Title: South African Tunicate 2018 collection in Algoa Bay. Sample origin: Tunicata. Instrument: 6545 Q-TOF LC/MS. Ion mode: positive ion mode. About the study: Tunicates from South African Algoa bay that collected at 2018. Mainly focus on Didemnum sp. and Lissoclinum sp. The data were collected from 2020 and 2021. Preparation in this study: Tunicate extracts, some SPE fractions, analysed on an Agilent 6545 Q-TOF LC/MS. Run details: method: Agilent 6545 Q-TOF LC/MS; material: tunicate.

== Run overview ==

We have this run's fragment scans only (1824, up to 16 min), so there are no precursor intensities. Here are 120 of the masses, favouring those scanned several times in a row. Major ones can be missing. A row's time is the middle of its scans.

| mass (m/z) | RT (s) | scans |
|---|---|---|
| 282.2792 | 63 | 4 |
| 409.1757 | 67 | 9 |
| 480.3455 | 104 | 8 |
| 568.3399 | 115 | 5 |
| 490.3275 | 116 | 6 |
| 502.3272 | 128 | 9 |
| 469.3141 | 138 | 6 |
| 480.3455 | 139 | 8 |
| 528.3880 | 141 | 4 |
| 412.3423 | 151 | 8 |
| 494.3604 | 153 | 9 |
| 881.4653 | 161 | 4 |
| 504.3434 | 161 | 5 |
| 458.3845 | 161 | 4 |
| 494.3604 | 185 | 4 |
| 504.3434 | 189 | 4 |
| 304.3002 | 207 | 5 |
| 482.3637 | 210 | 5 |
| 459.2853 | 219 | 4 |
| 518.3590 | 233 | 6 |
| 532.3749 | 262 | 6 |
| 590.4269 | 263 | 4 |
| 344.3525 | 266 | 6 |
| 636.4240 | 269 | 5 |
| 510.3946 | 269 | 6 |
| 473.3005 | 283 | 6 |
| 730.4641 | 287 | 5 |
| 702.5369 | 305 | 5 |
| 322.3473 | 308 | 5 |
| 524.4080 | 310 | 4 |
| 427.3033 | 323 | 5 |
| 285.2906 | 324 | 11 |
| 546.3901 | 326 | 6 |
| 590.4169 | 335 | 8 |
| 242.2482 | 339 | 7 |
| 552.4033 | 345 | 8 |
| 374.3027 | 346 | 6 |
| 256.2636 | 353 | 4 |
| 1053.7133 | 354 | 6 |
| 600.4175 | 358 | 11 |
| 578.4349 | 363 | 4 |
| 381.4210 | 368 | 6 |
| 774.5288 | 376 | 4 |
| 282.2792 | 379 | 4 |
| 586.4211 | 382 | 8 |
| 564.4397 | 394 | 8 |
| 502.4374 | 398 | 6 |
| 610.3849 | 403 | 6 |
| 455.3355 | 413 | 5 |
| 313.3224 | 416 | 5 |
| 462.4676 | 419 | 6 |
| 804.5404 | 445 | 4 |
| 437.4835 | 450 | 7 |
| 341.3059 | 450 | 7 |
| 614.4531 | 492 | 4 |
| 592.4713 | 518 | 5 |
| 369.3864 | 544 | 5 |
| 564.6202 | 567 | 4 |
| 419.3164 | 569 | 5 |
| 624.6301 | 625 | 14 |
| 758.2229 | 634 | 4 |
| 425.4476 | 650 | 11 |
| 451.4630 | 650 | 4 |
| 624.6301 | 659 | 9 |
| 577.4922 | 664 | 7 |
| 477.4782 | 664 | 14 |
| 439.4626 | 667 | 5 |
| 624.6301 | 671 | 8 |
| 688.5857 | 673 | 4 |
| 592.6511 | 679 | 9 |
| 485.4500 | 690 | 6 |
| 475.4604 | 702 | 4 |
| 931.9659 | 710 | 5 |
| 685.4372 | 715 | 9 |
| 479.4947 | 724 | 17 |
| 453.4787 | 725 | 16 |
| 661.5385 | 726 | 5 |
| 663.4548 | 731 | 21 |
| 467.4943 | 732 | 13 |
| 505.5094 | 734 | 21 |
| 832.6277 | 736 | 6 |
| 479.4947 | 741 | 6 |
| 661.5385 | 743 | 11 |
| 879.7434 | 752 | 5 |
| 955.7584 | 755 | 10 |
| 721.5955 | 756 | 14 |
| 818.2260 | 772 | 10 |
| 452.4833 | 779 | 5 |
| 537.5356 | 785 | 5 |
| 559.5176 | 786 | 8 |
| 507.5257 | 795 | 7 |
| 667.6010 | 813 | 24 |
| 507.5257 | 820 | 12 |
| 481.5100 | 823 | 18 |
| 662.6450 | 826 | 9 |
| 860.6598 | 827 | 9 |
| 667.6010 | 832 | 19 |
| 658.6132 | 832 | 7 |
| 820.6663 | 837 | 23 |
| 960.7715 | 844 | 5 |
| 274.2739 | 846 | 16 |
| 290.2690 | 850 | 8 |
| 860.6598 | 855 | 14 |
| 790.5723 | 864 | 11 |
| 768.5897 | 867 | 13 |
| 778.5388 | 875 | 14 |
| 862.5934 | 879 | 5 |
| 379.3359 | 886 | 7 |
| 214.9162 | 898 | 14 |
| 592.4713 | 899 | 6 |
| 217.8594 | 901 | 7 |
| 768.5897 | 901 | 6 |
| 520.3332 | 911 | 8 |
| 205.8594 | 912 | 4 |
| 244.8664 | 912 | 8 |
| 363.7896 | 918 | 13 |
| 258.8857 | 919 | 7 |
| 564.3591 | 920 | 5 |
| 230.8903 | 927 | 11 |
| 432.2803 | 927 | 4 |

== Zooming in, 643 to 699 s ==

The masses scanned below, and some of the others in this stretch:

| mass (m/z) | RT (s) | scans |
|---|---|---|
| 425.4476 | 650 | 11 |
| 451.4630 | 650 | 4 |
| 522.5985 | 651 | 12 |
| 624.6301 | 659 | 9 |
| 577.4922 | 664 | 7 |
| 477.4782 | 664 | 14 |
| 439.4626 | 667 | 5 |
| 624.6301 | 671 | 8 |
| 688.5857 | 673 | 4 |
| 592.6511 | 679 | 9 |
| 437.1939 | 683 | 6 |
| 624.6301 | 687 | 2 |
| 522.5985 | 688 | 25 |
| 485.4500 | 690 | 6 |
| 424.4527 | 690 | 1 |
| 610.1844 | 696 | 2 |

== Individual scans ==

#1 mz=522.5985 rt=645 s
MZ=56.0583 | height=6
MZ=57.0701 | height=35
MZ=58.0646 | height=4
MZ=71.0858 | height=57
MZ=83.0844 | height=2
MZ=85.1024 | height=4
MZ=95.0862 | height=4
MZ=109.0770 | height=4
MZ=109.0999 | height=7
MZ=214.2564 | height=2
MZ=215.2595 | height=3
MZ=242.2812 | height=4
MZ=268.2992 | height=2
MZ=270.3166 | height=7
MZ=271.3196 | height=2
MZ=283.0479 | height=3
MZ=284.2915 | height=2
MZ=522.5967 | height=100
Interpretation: [M+H]+ of C36H75N; a weak lead is N,N-Didodecyl-1-dodecanamine, CCCCCCCCCCCCN(CCCCCCCCCCCC)CCCCCCCCCCCC or something close to it. Confidence 0.57. Class: Organonitrogen compounds. This scan alone may not settle the call.
Peaks:
  57.0701: C4H9+
  58.0646: C3H8N+
  71.0858: C5H11+
  268.2992: C18H38N+
  270.3166: C18H40N+
  522.5967: C36H76N+ precursor

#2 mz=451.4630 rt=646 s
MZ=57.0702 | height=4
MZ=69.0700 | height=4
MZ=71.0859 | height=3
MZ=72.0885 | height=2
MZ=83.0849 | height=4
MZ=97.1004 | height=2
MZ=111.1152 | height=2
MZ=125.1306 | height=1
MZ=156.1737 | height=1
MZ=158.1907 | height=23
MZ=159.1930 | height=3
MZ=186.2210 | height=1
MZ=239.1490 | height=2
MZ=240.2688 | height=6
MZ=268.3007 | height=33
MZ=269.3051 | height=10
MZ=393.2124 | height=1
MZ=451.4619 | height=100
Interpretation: Likely formula C29H58N2O ([M+H]+, ion C29H59N2O+). Confidence 0.91.
Peaks:
  57.0702: C4H9+
  69.0700: C5H9+
  71.0859: C5H11+
  83.0849: C6H11+
  97.1004: C7H13+
  158.1907: C10H24N+
  186.2210: C12H28N+
  240.2688: C16H34N+
  268.3007: C18H38N+ (C11H21NO lost)
  451.4619: C29H59N2O+ precursor
Chance of each structure for C29H58N2O [M+H]+:
  CCCCCCCCC=CCCCCCCCCNC(=O)NCCCCCCCCCC (in silico), p=0.22
  not listed, p=0.78

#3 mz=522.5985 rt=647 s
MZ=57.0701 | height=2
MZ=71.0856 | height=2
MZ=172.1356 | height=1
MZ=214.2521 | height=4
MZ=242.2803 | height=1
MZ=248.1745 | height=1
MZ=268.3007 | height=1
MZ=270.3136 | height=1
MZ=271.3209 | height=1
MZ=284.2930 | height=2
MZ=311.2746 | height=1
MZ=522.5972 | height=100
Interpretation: Likely formula C36H75N ([M+H]+, ion C36H76N+). Confidence 0.74. Class: Organonitrogen compounds.
Peaks:
  57.0701: C4H9+
  71.0856: C5H11+
  214.2521: C14H32N+
  268.3007: C18H38N+
  522.5972: C36H76N+ precursor

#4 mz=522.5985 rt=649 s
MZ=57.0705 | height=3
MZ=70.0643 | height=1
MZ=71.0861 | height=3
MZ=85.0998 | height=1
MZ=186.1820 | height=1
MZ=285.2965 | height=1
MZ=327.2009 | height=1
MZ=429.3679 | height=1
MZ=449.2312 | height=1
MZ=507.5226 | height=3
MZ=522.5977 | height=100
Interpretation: Composition C36H76N+; not identified further.

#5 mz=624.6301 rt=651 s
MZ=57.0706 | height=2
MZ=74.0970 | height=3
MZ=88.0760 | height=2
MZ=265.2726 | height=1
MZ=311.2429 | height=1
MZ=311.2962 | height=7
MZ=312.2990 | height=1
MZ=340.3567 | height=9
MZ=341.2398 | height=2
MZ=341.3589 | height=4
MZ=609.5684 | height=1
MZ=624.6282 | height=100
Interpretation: Composition C40H82NO3+; not identified further. Confidence 0.97. Class: Fatty Acyls. This scan alone may not settle the call.
Peaks:
  57.0706: C4H9+
  74.0970: C4H12N+
  88.0760: C4H10NO+
  340.3567: C22H46NO+
  624.6282: C40H82NO3+ precursor
Chance of each structure for C40H81NO3 [M+H]+:
  2-[2-hydroxyethyl(octadecyl)amino]ethyl octadecanoate, CCCCCCCCCCCCCCCCCCN(CCO)CCOC(=O)CCCCCCCCCCCCCCCCC, p=0.21
  not listed, p=0.79

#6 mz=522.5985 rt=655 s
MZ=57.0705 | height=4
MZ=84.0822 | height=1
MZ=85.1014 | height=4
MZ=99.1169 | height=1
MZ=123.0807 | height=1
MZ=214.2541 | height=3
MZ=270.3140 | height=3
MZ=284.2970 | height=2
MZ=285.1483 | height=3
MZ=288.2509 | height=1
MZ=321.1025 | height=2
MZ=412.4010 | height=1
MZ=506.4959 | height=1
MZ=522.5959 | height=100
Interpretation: Composition C36H76N+; not identified further.

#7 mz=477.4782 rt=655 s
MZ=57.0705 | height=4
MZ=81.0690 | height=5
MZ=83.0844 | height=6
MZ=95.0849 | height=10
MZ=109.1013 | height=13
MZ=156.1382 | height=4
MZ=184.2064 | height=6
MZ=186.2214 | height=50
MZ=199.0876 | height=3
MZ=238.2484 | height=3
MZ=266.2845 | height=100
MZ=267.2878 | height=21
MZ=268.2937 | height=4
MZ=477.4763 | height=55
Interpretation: Likely formula C31H60N2O ([M+H]+, ion C31H61N2O+). Confidence 0.88.
Peaks:
  57.0705: C4H9+
  81.0690: C6H9+
  95.0849: C7H11+
  109.1013: C8H13+
  156.1382: C9H18NO+
  184.2064: C12H26N+
  186.2214: C12H28N+
  266.2845: C18H36N+
  477.4763: C31H61N2O+ precursor
Chance of each structure for C31H60N2O [M+H]+:
  CCCCCC=CCC=CCCCCCCCCNC(=O)NCCCCCCCCCCCC (in silico), p=0.19
  not listed, p=0.81

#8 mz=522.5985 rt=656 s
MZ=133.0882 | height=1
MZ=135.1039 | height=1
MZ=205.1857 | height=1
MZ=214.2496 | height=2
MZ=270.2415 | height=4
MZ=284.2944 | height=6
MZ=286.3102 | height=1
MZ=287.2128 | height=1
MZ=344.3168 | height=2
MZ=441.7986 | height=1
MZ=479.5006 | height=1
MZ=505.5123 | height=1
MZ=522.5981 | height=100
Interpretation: Tentative composition C36H76N+.

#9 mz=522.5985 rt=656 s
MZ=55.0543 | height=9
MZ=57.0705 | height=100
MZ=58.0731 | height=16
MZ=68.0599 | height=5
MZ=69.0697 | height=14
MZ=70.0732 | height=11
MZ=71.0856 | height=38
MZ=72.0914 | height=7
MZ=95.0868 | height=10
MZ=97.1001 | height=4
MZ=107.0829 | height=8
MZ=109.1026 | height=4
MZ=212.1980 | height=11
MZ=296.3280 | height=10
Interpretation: Composition C36H76N+; not identified further. Confidence 0.96. Class: Organonitrogen compounds. This scan alone may not settle the call.
Peaks:
  55.0543: C4H7+
  57.0705: C4H9+
  69.0697: C5H9+
  71.0856: C5H11+

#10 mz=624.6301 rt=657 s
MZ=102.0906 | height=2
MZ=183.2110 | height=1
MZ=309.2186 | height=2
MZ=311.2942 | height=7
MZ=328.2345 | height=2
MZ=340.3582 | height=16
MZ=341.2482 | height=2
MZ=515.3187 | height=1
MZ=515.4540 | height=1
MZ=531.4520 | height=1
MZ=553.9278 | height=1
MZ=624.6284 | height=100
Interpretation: Composition C40H82NO3+; not identified further. Confidence 0.97. Class: Fatty Acyls. This scan alone may not settle the call.
Peaks:
  102.0906: C5H12NO+
  183.2110: C13H27+
  311.2942: C20H39O2+
  340.3582: C22H46NO+
  624.6284: C40H82NO3+ precursor
Chance of each structure for C40H81NO3 [M+H]+:
  2-[2-hydroxyethyl(octadecyl)amino]ethyl octadecanoate, CCCCCCCCCCCCCCCCCCN(CCO)CCOC(=O)CCCCCCCCCCCCCCCCC, p=0.43
  not listed, p=0.57

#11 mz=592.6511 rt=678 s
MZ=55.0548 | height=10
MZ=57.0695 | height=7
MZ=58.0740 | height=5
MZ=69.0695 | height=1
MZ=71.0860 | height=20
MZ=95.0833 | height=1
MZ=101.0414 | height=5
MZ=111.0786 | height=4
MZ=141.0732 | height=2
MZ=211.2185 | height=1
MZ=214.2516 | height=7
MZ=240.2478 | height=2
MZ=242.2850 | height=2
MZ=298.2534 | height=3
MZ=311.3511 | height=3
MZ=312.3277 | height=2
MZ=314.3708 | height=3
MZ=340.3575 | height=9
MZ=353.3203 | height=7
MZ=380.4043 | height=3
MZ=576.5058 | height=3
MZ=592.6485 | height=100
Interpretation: Tentative composition C39H82N3+.

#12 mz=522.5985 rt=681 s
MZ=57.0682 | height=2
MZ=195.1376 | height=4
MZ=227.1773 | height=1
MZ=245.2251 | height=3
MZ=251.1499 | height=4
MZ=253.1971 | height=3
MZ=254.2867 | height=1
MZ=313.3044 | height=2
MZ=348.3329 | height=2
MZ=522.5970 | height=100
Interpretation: Tentative composition C36H76N+.

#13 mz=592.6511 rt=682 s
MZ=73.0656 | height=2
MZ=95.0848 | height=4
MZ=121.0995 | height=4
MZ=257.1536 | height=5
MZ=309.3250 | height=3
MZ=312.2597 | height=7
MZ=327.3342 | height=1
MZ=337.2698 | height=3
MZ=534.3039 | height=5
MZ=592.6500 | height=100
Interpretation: Tentative composition C39H82N3+. This scan alone may not settle the call.

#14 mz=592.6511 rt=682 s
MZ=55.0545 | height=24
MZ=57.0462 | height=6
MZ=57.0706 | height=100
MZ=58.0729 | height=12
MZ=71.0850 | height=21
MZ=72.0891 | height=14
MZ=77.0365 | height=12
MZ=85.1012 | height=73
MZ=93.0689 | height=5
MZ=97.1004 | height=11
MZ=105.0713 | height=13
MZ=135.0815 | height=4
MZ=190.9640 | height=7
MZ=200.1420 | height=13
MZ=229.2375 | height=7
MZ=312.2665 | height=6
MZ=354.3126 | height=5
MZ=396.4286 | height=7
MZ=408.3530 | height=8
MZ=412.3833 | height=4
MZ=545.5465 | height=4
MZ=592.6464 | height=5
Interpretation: [M+H]+ of C39H81N3; a weak lead is 1,3,5-tridodecyl-1,3,5-triazinane, CCCCCCCCCCCCN1CN(CCCCCCCCCCCC)CN(CCCCCCCCCCCC)C1 or something close to it. Confidence 0.69.
Peaks:
  55.0545: C4H7+
  57.0706: C4H9+
  71.0850: C5H11+
  85.1012: C6H13+
  93.0689: C7H9+
  97.1004: C7H13+
  592.6464: C39H82N3+ precursor

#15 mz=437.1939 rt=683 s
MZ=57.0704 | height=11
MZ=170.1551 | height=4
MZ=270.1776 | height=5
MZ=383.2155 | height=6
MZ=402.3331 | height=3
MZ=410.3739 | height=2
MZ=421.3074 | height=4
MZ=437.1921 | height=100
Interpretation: Tentative composition C24H30NaO6+. This scan alone may not settle the call.

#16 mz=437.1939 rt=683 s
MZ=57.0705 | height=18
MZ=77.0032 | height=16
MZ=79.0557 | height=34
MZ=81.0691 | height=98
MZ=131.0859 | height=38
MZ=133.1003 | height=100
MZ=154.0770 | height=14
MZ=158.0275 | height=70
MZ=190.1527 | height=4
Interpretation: Composition C24H30NaO6+; not identified further. This scan alone may not settle the call. Confidence 0.92.
Peaks:
  57.0705: C4H9+
  81.0691: C6H9+
  131.0859: C10H11+
  133.1003: C10H13+
  154.0770: C12H10+•

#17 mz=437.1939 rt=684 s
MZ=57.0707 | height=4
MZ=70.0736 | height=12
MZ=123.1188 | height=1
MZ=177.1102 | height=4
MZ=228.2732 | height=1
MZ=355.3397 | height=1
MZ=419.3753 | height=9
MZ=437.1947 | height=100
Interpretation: Tentative composition C24H30NaO6+. This scan alone may not settle the call.

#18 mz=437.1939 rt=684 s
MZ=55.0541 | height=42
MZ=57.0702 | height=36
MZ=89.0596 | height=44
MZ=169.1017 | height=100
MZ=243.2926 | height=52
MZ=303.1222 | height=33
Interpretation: Composition C24H30NaO6+; not identified further. This scan alone may not settle the call. Confidence 0.90.
Peaks:
  55.0541: C4H7+
  57.0702: C4H9+
  169.1017: C13H13+
  303.1222: C17H19O5+ (C7H11NaO lost)

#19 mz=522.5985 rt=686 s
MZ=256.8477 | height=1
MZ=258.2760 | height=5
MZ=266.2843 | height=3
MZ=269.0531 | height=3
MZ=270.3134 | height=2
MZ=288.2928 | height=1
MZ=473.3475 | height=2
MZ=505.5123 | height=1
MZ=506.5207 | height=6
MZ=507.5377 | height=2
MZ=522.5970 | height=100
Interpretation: Tentative composition C36H76N+. This scan alone may not settle the call.

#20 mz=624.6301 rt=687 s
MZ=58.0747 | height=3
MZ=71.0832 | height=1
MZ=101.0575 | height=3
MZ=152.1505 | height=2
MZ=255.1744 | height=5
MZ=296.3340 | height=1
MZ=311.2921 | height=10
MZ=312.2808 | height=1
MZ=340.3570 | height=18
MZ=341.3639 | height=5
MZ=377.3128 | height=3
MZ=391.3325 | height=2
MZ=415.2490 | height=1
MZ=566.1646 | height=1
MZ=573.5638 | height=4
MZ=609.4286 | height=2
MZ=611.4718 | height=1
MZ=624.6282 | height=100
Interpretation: Composition C40H82NO3+; not identified further.

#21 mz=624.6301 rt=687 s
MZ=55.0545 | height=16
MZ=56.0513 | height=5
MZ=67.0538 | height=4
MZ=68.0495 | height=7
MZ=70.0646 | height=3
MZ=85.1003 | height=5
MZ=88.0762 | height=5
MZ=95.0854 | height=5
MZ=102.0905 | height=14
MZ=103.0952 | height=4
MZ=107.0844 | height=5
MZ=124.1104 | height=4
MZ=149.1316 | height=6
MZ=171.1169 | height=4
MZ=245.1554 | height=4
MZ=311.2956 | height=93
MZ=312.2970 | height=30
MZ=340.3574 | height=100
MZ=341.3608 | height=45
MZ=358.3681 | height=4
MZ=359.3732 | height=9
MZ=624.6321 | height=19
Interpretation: [M+H]+ of C40H81NO3; a weak lead is 2-[2-hydroxyethyl(octadecyl)amino]ethyl octadecanoate, CCCCCCCCCCCCCCCCCCN(CCO)CCOC(=O)CCCCCCCCCCCCCCCCC or something close to it. Confidence 0.69. Class: Fatty Acyls.
Peaks:
  55.0545: C4H7+
  68.0495: C4H6N+
  85.1003: C6H13+
  88.0762: C4H10NO+
  95.0854: C7H11+
  102.0905: C5H12NO+
  149.1316: C11H17+
  311.2956: C20H39O2+
  340.3574: C22H46NO+
  624.6321: C40H82NO3+ precursor

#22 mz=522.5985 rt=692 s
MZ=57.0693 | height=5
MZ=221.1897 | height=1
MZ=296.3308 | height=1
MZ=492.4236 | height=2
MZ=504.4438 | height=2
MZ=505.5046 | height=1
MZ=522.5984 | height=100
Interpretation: [M+H]+ of C36H75N; a weak lead is N,N-Didodecyl-1-dodecanamine, CCCCCCCCCCCCN(CCCCCCCCCCCC)CCCCCCCCCCCC or something close to it. Confidence 0.61. Class: Organonitrogen compounds.
Peaks:
  57.0693: C4H9+
  296.3308: C20H42N+
  522.5984: C36H76N+ precursor

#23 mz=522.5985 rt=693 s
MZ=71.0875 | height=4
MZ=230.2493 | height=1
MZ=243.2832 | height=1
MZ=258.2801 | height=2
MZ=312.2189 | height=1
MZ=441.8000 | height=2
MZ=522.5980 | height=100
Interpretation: Tentative composition C36H76N+.

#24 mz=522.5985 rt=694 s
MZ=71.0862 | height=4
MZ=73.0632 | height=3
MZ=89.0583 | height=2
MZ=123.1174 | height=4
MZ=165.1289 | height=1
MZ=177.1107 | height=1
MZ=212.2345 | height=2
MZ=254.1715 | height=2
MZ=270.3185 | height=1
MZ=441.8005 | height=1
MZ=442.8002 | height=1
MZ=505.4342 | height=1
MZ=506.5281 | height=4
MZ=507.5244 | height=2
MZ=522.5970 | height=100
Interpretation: Tentative composition C36H76N+.

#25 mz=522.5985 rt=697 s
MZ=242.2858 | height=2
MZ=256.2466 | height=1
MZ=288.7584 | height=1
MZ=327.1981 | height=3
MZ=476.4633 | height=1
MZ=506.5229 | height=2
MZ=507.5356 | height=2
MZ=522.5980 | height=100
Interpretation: Tentative composition C36H76N+.

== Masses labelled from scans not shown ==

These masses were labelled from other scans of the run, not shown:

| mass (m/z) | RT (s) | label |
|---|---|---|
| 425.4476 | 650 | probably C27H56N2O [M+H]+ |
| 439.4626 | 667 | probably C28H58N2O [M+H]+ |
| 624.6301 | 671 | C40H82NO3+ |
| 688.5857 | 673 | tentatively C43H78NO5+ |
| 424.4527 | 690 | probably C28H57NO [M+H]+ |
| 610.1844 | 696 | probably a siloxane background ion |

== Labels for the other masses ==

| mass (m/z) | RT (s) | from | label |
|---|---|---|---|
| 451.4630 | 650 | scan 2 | probably C29H58N2O [M+H]+ |
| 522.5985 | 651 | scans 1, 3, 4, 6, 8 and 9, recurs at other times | tentatively N,N-Didodecyl-1-dodecanamine or an isomer, C36H75N [M+H]+, usually a lab contaminant (perhaps background, or a peak's tail) |
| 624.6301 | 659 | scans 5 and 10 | probably C40H82NO3+ |
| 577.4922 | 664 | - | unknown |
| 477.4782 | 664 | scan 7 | probably C31H60N2O [M+H]+ |
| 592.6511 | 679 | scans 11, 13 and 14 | tentatively 1,3,5-tridodecyl-1,3,5-triazinane or an isomer, C39H81N3 [M+H]+ |
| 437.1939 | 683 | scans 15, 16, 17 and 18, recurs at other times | tentatively C24H30NaO6+ (perhaps background, or a peak's tail) |
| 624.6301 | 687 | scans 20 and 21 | tentatively 2-[2-hydroxyethyl(octadecyl)amino]ethyl octadecanoate or an isomer, C40H81NO3 [M+H]+, usually a lab contaminant |
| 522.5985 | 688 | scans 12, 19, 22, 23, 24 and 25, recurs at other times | tentatively N,N-Didodecyl-1-dodecanamine or an isomer, C36H75N [M+H]+, usually a lab contaminant (perhaps background, or a peak's tail) |
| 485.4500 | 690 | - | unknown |